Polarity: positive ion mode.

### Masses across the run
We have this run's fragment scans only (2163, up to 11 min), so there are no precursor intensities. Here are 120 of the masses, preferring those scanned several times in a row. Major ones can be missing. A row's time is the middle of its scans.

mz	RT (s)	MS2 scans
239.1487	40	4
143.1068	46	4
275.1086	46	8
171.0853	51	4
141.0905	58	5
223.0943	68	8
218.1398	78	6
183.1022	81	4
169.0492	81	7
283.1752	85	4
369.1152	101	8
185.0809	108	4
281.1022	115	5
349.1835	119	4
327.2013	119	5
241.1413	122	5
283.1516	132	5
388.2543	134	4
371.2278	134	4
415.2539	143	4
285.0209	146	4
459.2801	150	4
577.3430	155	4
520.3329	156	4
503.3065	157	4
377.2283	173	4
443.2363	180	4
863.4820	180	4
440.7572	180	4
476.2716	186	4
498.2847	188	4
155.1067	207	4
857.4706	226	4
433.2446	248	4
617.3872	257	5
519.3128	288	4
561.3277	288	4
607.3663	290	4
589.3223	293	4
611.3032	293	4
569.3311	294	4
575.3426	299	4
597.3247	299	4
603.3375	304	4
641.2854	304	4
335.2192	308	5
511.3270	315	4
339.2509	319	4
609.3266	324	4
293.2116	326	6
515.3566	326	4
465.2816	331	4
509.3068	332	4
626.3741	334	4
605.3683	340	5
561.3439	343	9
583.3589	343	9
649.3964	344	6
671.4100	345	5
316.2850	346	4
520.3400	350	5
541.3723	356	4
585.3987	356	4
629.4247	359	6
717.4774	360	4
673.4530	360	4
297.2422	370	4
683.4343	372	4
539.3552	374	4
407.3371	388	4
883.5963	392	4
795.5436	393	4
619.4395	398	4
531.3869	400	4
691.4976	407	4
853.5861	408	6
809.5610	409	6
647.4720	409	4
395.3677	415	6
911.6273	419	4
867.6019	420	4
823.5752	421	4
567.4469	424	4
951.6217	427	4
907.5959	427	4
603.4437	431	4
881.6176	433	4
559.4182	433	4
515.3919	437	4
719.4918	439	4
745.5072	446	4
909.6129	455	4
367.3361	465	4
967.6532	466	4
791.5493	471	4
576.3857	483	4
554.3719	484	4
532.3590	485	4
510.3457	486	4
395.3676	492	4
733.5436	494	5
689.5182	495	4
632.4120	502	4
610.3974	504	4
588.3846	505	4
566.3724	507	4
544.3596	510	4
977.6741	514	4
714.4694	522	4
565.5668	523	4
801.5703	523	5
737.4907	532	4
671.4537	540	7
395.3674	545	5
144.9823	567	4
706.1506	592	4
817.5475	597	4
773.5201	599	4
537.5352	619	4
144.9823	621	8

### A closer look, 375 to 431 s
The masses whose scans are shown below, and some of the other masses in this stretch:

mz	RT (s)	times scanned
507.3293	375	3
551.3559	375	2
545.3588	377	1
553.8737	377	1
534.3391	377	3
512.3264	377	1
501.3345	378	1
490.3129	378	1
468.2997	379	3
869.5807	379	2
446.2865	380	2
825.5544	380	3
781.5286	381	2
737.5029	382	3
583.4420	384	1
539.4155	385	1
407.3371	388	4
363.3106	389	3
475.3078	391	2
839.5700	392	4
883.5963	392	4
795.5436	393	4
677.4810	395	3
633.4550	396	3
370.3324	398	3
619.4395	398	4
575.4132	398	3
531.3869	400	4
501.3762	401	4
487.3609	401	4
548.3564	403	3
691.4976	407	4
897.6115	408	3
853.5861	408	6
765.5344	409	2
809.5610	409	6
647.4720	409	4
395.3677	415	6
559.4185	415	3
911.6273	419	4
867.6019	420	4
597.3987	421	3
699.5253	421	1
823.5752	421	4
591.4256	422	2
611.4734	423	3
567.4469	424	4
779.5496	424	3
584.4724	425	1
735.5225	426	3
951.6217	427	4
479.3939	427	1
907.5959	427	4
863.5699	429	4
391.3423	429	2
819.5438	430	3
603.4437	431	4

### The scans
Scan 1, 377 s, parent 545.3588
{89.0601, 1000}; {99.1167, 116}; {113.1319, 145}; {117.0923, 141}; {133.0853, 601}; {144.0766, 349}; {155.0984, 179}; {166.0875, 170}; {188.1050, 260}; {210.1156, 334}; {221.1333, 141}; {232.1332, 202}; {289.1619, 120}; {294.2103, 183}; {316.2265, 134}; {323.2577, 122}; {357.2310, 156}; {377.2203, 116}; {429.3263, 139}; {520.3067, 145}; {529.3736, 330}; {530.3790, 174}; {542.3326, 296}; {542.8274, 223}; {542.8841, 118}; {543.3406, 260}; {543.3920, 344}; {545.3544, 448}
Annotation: Low-mass fragments fit 144.0766 C5H10N3O2+, 113.1319 C8H17+, 99.1167 C7H15+, 89.0601 C4H9O2+. Possible markers: 89.0601 (polyethylene glycol unit).

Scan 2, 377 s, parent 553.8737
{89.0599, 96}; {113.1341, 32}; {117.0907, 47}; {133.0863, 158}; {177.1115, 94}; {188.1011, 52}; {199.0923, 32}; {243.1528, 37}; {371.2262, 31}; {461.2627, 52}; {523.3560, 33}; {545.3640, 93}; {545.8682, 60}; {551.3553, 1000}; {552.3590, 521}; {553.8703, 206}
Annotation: Low-mass fragments fit 89.0599 C4H9O2+.

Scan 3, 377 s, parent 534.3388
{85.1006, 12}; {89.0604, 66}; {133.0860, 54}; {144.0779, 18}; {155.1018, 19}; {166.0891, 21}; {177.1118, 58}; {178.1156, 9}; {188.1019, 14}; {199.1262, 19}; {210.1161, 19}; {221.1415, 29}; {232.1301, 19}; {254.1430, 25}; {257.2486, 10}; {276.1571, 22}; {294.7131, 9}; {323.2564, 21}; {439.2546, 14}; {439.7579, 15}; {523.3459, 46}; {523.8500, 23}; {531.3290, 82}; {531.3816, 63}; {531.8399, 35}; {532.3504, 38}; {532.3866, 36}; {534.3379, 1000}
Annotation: Low-mass fragments fit 85.1006 C6H13+.

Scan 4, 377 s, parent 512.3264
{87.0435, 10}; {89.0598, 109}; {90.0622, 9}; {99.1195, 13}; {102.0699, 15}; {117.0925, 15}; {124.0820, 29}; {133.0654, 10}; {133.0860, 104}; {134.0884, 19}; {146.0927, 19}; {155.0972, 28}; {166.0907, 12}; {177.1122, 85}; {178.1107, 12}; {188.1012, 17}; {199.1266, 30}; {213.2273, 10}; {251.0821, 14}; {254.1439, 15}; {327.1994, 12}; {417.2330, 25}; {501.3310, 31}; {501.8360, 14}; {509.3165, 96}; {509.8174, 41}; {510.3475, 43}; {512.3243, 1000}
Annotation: Low-mass fragments fit 89.0598 C4H9O2+, 87.0435 C4H7O2+. Possible markers: 89.0598 (polyethylene glycol unit).

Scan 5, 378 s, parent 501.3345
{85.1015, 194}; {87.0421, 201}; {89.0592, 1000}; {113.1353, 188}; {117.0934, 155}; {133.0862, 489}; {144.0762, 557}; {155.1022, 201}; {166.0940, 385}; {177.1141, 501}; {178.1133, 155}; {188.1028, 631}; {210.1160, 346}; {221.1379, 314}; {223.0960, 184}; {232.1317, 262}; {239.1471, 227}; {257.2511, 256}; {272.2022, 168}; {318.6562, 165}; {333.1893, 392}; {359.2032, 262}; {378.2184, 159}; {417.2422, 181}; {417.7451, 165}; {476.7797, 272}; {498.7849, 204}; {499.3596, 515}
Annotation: Low-mass fragments fit 144.0762 C5H10N3O2+, 89.0592 C4H9O2+, 85.1015 C6H13+. Possible markers: 89.0592 (polyethylene glycol unit).

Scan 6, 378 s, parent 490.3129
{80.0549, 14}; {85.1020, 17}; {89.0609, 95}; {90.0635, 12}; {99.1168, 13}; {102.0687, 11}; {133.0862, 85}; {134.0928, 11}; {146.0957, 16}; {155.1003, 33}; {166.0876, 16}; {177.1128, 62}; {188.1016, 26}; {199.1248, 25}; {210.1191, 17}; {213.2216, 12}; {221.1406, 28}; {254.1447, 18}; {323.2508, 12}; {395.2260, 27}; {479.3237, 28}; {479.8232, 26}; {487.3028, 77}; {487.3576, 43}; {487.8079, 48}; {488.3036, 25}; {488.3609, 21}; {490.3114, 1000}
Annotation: Low-mass fragments fit 146.0957 C10H12N+, 99.1168 C7H15+.

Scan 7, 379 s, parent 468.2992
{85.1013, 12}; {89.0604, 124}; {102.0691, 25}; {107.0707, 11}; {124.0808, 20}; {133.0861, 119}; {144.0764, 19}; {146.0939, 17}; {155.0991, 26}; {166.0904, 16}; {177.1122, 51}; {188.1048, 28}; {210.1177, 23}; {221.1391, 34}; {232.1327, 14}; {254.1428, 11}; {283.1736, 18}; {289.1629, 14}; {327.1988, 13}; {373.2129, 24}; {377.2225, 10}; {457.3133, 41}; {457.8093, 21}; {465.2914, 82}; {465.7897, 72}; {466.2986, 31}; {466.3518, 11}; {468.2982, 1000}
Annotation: Low-mass fragments fit 144.0764 C5H10N3O2+, 107.0707 C4H11O3+, 85.1013 C6H13+.

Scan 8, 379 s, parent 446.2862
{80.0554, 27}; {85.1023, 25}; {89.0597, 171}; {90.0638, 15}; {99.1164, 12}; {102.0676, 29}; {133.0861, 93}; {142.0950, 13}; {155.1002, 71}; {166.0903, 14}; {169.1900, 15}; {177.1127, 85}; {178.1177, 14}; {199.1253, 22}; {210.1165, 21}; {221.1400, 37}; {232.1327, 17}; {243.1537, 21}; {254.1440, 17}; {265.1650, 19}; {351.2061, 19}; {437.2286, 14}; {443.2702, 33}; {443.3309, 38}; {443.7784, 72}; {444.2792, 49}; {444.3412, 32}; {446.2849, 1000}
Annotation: Low-mass fragments fit 99.1164 C7H15+, 89.0597 C4H9O2+. Possible markers: 89.0597 (polyethylene glycol unit).

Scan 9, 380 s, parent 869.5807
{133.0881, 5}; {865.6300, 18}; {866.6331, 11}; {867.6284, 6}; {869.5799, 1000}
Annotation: Ion formula probably C42H86NaO16+. This ion alone may not settle the call.

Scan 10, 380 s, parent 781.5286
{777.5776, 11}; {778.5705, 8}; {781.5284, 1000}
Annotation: Ion formula probably C38H78NaO14+. This ion alone may not settle the call.

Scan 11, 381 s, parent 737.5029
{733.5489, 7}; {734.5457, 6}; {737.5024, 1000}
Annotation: Ion formula probably C36H74NaO13+. This scan alone may not settle the call.

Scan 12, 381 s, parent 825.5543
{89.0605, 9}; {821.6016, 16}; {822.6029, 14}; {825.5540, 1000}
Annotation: Ion formula probably C40H82NaO15+. This ion alone may not settle the call.

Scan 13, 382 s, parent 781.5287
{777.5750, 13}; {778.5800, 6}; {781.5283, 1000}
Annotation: Ion formula probably C38H78NaO14+. This ion alone may not settle the call.

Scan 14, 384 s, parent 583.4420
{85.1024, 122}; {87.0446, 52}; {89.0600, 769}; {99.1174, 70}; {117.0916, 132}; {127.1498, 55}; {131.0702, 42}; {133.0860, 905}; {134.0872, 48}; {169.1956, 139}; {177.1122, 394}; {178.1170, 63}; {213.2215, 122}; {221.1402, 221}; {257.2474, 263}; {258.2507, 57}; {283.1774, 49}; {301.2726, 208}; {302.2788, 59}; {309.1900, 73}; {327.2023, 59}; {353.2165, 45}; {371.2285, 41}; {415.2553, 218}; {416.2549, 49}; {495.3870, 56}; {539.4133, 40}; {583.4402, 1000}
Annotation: [M+H]+ of C30H62O10; a weak lead is Polidocanol, CCCCCCCCCCCCOCCOCCOCCOCCOCCOCCOCCOCCOCCO or something close to it.
Peaks:
87.0446: C4H7O2+
89.0600: C4H9O2+
99.1174: C7H15+
117.0916: C6H13O2+
131.0702: C6H11O3+
169.1956: C12H25+
177.1122: C8H17O4+
213.2215: C14H29O+
257.2474: C16H33O2+
301.2726: C18H37O3+
309.1900: C14H29O7+
327.2023: C14H31O8+
353.2165: C16H33O8+
371.2285: C16H35O9+
495.3870: C26H55O8+ loss of C4H8O2
539.4133: C28H59O9+ loss of C2H4O
583.4402: C30H63O10+ (precursor)

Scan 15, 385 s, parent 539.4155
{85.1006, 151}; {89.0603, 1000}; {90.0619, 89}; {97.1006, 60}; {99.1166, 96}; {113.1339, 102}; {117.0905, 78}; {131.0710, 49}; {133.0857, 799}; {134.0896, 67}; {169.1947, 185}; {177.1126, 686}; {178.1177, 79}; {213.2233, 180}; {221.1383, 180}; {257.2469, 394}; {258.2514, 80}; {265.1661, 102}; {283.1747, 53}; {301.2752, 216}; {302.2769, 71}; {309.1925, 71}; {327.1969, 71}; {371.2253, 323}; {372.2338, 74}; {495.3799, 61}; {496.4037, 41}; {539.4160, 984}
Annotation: [M+H]+ of C28H58O9; a weak lead is Octaethylene glycol monododecyl ether, CCCCCCCCCCCCOCCOCCOCCOCCOCCOCCOCCOCCO or something close to it.
Peaks:
85.1006: C6H13+
89.0603: C4H9O2+
97.1006: C7H13+
99.1166: C7H15+
117.0905: C6H13O2+
169.1947: C12H25+
177.1126: C8H17O4+
221.1383: C10H21O5+
257.2469: C16H33O2+
283.1747: C12H27O7+
371.2253: C16H35O9+
539.4160: C28H59O9+ (precursor)

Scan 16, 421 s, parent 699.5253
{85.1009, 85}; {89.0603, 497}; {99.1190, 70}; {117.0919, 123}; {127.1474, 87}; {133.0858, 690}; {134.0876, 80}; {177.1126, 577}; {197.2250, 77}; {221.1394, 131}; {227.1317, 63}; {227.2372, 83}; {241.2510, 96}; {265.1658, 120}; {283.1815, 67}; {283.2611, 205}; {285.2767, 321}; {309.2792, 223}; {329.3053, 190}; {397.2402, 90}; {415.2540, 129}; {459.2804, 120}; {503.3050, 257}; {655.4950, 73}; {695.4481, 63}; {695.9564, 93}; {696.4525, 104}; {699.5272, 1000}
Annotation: C36H75O12+; most likely C36H74O12 as [M+H]+. No structure assigned. Likely class: Organooxygen compounds.
Candidates for C36H74O12 [M+H]+, with the chance of each:
CCCCCCCCCCCCCCOCCOCCOCCOCCOCCOCCOCCOCCOCCOCCOCCO: 0.47
none of these: 0.53
Peaks:
85.1009: C6H13+
89.0603: C4H9O2+
127.1474: C9H19+
177.1126: C8H17O4+
227.2372: C15H31O+
309.2792: C20H37O2+
329.3053: C20H41O3+
415.2540: C18H39O10+
459.2804: C20H43O11+
503.3050: C22H47O12+
655.4950: C34H71O11+ loss of C2H4O
699.5272: C36H75O12+ (precursor)

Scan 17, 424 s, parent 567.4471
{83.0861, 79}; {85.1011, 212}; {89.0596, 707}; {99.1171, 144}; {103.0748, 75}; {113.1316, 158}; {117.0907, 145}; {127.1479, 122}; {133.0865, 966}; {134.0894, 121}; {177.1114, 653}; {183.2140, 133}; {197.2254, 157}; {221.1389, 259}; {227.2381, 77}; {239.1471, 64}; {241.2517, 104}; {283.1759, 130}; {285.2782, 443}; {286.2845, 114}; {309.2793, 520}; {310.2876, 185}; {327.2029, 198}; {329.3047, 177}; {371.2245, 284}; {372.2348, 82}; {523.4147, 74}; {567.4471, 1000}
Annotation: C30H63O9+; most likely C30H62O9 as [M+H]+. No structure assigned. Likely class: Organooxygen compounds.
Candidates for C30H62O9 [M+H]+, with the chance of each:
CCCCCCCCCCCCCCOCCOCCOCCOCCOCCOCCOCCOCCO: 0.49
none of these: 0.51
Peaks:
83.0861: C6H11+
85.1011: C6H13+
89.0596: C4H9O2+
99.1171: C7H15+
103.0748: C5H11O2+
113.1316: C8H17+
117.0907: C6H13O2+
127.1479: C9H19+
177.1114: C8H17O4+
197.2254: C14H29+
221.1389: C10H21O5+
241.2517: C16H33O+
283.1759: C12H27O7+
285.2782: C18H37O2+
309.2793: C20H37O2+
329.3047: C20H41O3+
567.4471: C30H63O9+ (precursor)

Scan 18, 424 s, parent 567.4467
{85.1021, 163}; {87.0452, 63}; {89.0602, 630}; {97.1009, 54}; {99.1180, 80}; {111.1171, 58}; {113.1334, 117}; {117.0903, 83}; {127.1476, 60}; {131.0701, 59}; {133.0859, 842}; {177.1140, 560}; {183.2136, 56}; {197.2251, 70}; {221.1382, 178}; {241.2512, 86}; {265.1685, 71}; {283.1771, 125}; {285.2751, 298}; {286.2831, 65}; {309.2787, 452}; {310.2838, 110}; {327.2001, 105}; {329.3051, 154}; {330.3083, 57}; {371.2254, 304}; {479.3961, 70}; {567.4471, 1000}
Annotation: C30H63O9+; most likely C30H62O9 as [M+H]+. No structure assigned. Likely class: Organooxygen compounds.
Candidates for C30H62O9 [M+H]+, with the chance of each:
CCCCCCCCCCCCCCOCCOCCOCCOCCOCCOCCOCCOCCO: 0.49
none of these: 0.51
Peaks:
89.0602: C4H9O2+
97.1009: C7H13+
111.1171: C8H15+
117.0903: C6H13O2+
127.1476: C9H19+
131.0701: C6H11O3+
197.2251: C14H29+
221.1382: C10H21O5+
241.2512: C16H33O+
309.2787: C20H37O2+
327.2001: C14H31O8+
329.3051: C20H41O3+
371.2254: C16H35O9+
567.4471: C30H63O9+ (precursor)

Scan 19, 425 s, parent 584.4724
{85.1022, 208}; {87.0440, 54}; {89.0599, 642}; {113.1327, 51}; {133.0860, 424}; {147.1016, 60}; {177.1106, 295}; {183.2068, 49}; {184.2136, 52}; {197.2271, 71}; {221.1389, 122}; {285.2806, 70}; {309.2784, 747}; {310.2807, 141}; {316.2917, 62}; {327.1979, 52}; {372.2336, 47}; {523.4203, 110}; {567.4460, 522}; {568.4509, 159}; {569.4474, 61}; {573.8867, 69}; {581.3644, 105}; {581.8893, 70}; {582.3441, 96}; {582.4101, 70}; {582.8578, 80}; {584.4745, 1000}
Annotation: Elutes with scan 17, and the two masses fit one molecule, C30H62O9, as [M+H]+ there and [M+NH4]+ here. [M+NH4]+ of C30H62O9; a weak lead is CCCCCCCCCCCCCCOCCOCCOCCOCCOCCOCCOCCOCCO or something close to it. This scan alone may not settle the call.
Peaks:
87.0440: C4H7O2+
89.0599: C4H9O2+
113.1327: C8H17+
147.1016: C7H15O3+
221.1389: C10H21O5+
309.2784: C20H37O2+
523.4203: C28H59O8+ loss of C2H7NO
567.4460: C30H63O9+ loss of NH3
584.4745: C30H66NO9+ (precursor)

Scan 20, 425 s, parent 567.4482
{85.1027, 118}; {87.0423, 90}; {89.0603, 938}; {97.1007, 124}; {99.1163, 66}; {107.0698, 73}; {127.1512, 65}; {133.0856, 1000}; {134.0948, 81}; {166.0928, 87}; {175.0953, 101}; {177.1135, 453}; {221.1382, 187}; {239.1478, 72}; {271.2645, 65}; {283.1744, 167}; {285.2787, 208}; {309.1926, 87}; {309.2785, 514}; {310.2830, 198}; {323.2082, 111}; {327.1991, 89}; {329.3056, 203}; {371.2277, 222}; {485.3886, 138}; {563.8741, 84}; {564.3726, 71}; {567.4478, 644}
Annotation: Elutes with scan 19, and the two masses fit one molecule, C30H62O9, as [M+NH4]+ there and [M+H]+ here. So this ion is probably C30H63O9+.
Candidates for C30H62O9 [M+H]+, with the chance of each:
CCCCCCCCCCCCCCOCCOCCOCCOCCOCCOCCOCCOCCO: 0.49
none of these: 0.51
Peaks:
89.0603: C4H9O2+
97.1007: C7H13+
99.1163: C7H15+
107.0698: C4H11O3+
175.0953: C8H15O4+
221.1382: C10H21O5+
239.1478: C10H23O6+
283.1744: C12H27O7+
285.2787: C18H37O2+
309.2785: C20H37O2+
329.3056: C20H41O3+
371.2277: C16H35O9+
567.4478: C30H63O9+ (precursor)

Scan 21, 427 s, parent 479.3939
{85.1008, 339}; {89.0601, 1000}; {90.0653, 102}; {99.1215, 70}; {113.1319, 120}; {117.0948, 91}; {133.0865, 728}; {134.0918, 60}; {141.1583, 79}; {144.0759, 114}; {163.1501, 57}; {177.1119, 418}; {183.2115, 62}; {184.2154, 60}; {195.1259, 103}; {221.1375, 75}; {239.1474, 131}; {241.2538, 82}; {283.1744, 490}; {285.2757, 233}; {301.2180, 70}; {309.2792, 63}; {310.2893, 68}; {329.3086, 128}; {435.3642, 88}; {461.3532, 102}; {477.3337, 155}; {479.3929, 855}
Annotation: C26H55O7+; most likely C26H54O7 as [M+H]+. No structure assigned. Likely class: Organooxygen compounds.
Candidates for C26H54O7 [M+H]+, with the chance of each:
3,6,9,12,15,18-Hexaoxadotriacontan-1-ol, CCCCCCCCCCCCCCOCCOCCOCCOCCOCCOCCO: 0.47
none of these: 0.53
Peaks:
85.1008: C6H13+
113.1319: C8H17+
239.1474: C10H23O6+
283.1744: C12H27O7+
479.3929: C26H55O7+ (precursor)

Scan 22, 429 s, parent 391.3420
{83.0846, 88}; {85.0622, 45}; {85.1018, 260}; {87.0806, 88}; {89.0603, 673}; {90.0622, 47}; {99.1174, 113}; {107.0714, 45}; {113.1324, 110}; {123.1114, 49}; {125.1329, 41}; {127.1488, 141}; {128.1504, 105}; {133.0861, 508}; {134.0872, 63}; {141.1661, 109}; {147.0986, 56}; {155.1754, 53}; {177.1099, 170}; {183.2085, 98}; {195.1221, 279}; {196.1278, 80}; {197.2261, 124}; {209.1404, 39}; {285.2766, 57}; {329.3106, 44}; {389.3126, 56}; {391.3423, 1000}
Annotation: C22H47O5+; most likely C22H46O5 as [M+H]+. No structure assigned.
Candidates for C22H46O5 [M+H]+, with the chance of each:
2-[2-[2-(2-tetradecoxyethoxy)ethoxy]ethoxy]ethanol, CCCCCCCCCCCCCCOCCOCCOCCOCCO: 0.48
none of these: 0.52
Peaks:
83.0846: C6H11+
85.1018: C6H13+
87.0806: C5H11O+
99.1174: C7H15+
113.1324: C8H17+
125.1329: C9H17+
127.1488: C9H19+
195.1221: C8H19O5+
197.2261: C14H29+
391.3423: C22H47O5+ (precursor)

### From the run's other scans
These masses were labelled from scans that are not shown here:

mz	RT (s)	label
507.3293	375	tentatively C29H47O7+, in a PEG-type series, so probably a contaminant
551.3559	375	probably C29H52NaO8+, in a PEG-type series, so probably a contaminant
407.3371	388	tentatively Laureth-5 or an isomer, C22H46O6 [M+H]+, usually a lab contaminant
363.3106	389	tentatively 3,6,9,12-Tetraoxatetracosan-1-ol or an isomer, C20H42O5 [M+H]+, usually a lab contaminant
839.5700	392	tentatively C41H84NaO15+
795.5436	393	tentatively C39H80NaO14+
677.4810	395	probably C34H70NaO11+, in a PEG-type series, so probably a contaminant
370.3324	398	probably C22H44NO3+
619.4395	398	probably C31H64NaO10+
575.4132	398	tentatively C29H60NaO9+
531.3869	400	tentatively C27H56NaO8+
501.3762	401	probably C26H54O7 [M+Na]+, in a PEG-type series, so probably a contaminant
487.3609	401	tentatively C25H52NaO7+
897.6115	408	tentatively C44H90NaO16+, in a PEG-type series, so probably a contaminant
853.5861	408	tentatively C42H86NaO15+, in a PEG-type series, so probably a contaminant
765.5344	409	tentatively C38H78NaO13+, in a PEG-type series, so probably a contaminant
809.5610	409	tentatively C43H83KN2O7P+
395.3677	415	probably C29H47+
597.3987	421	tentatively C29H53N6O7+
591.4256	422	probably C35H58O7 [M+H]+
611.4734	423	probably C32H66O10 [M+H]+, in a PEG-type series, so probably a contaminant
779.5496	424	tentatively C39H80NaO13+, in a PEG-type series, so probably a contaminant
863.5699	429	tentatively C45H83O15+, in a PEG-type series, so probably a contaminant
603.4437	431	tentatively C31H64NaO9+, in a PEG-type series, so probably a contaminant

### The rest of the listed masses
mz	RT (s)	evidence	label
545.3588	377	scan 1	unlabelled
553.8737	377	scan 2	unlabelled
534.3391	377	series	probably a PEG-type polymer or detergent, in a series with steps of C2H4O
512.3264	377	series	probably a PEG-type polymer or detergent, in a series with steps of C2H4O
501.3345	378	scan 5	unlabelled
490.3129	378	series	probably a PEG-type polymer or detergent, in a series with steps of C2H4O
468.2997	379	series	probably a PEG-type polymer or detergent, in a series with steps of C2H4O
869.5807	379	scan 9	tentatively C42H86NaO16+, in a PEG-type series, so probably a contaminant
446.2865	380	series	probably a PEG-type polymer or detergent, in a series with steps of C2H4O
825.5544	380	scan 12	tentatively C40H82NaO15+, in a PEG-type series, so probably a contaminant
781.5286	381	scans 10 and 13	tentatively C38H78NaO14+, in a PEG-type series, so probably a contaminant
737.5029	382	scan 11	tentatively C36H74NaO13+, in a PEG-type series, so probably a contaminant
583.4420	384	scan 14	tentatively Polidocanol or an isomer, C30H62O10 [M+H]+, usually a lab contaminant
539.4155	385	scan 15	tentatively Octaethylene glycol monododecyl ether or an isomer, C28H58O9 [M+H]+, usually a lab contaminant
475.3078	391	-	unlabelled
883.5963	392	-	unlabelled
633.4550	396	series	probably a PEG-type polymer or detergent, in a series with steps of C2H4O
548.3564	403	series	probably a PEG-type polymer or detergent, in a series with steps of C2H4O
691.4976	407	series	probably a PEG-type polymer or detergent, in a series with steps of C2H4O
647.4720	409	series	probably a PEG-type polymer or detergent, in a series with steps of C2H4O
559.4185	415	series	probably a PEG-type polymer or detergent, in a series with steps of C2H4O
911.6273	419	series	probably a PEG-type polymer or detergent, in a series with steps of C2H4O
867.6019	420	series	probably a PEG-type polymer or detergent, in a series with steps of C2H4O
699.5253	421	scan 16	probably C36H74O12 [M+H]+, in a PEG-type series, so probably a contaminant
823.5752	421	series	probably a PEG-type polymer or detergent, in a series with steps of C2H4O
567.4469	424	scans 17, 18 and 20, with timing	probably [M+H]+ of the molecule that gives 584.4724 (tentatively CCCCCCCCCCCCCCOCCOCCOCCOCCOCCOCCOCCOCCO or an isomer), usually a lab contaminant
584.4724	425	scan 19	tentatively CCCCCCCCCCCCCCOCCOCCOCCOCCOCCOCCOCCOCCO or an isomer, C30H62O9 [M+NH4]+, usually a lab contaminant
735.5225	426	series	probably a PEG-type polymer or detergent, in a series with steps of C2H4O
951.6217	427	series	probably a PEG-type polymer or detergent, in a series with steps of C2H4O
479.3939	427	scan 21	probably C26H54O7 [M+H]+, in a PEG-type series, so probably a contaminant
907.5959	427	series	probably a PEG-type polymer or detergent, in a series with steps of C2H4O
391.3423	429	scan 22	probably C22H46O5 [M+H]+, in a PEG-type series, so probably a contaminant
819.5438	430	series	probably a PEG-type polymer or detergent, in a series with steps of C2H4O

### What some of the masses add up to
- At 425 s, 2 masses probably come from one molecule, tentatively CCCCCCCCCCCCCCOCCOCCOCCOCCOCCOCCOCCOCCO or an isomer (C30H62O9), usually a lab contaminant: 584.4724 [M+NH4]+ and 567.4469 [M+H]+.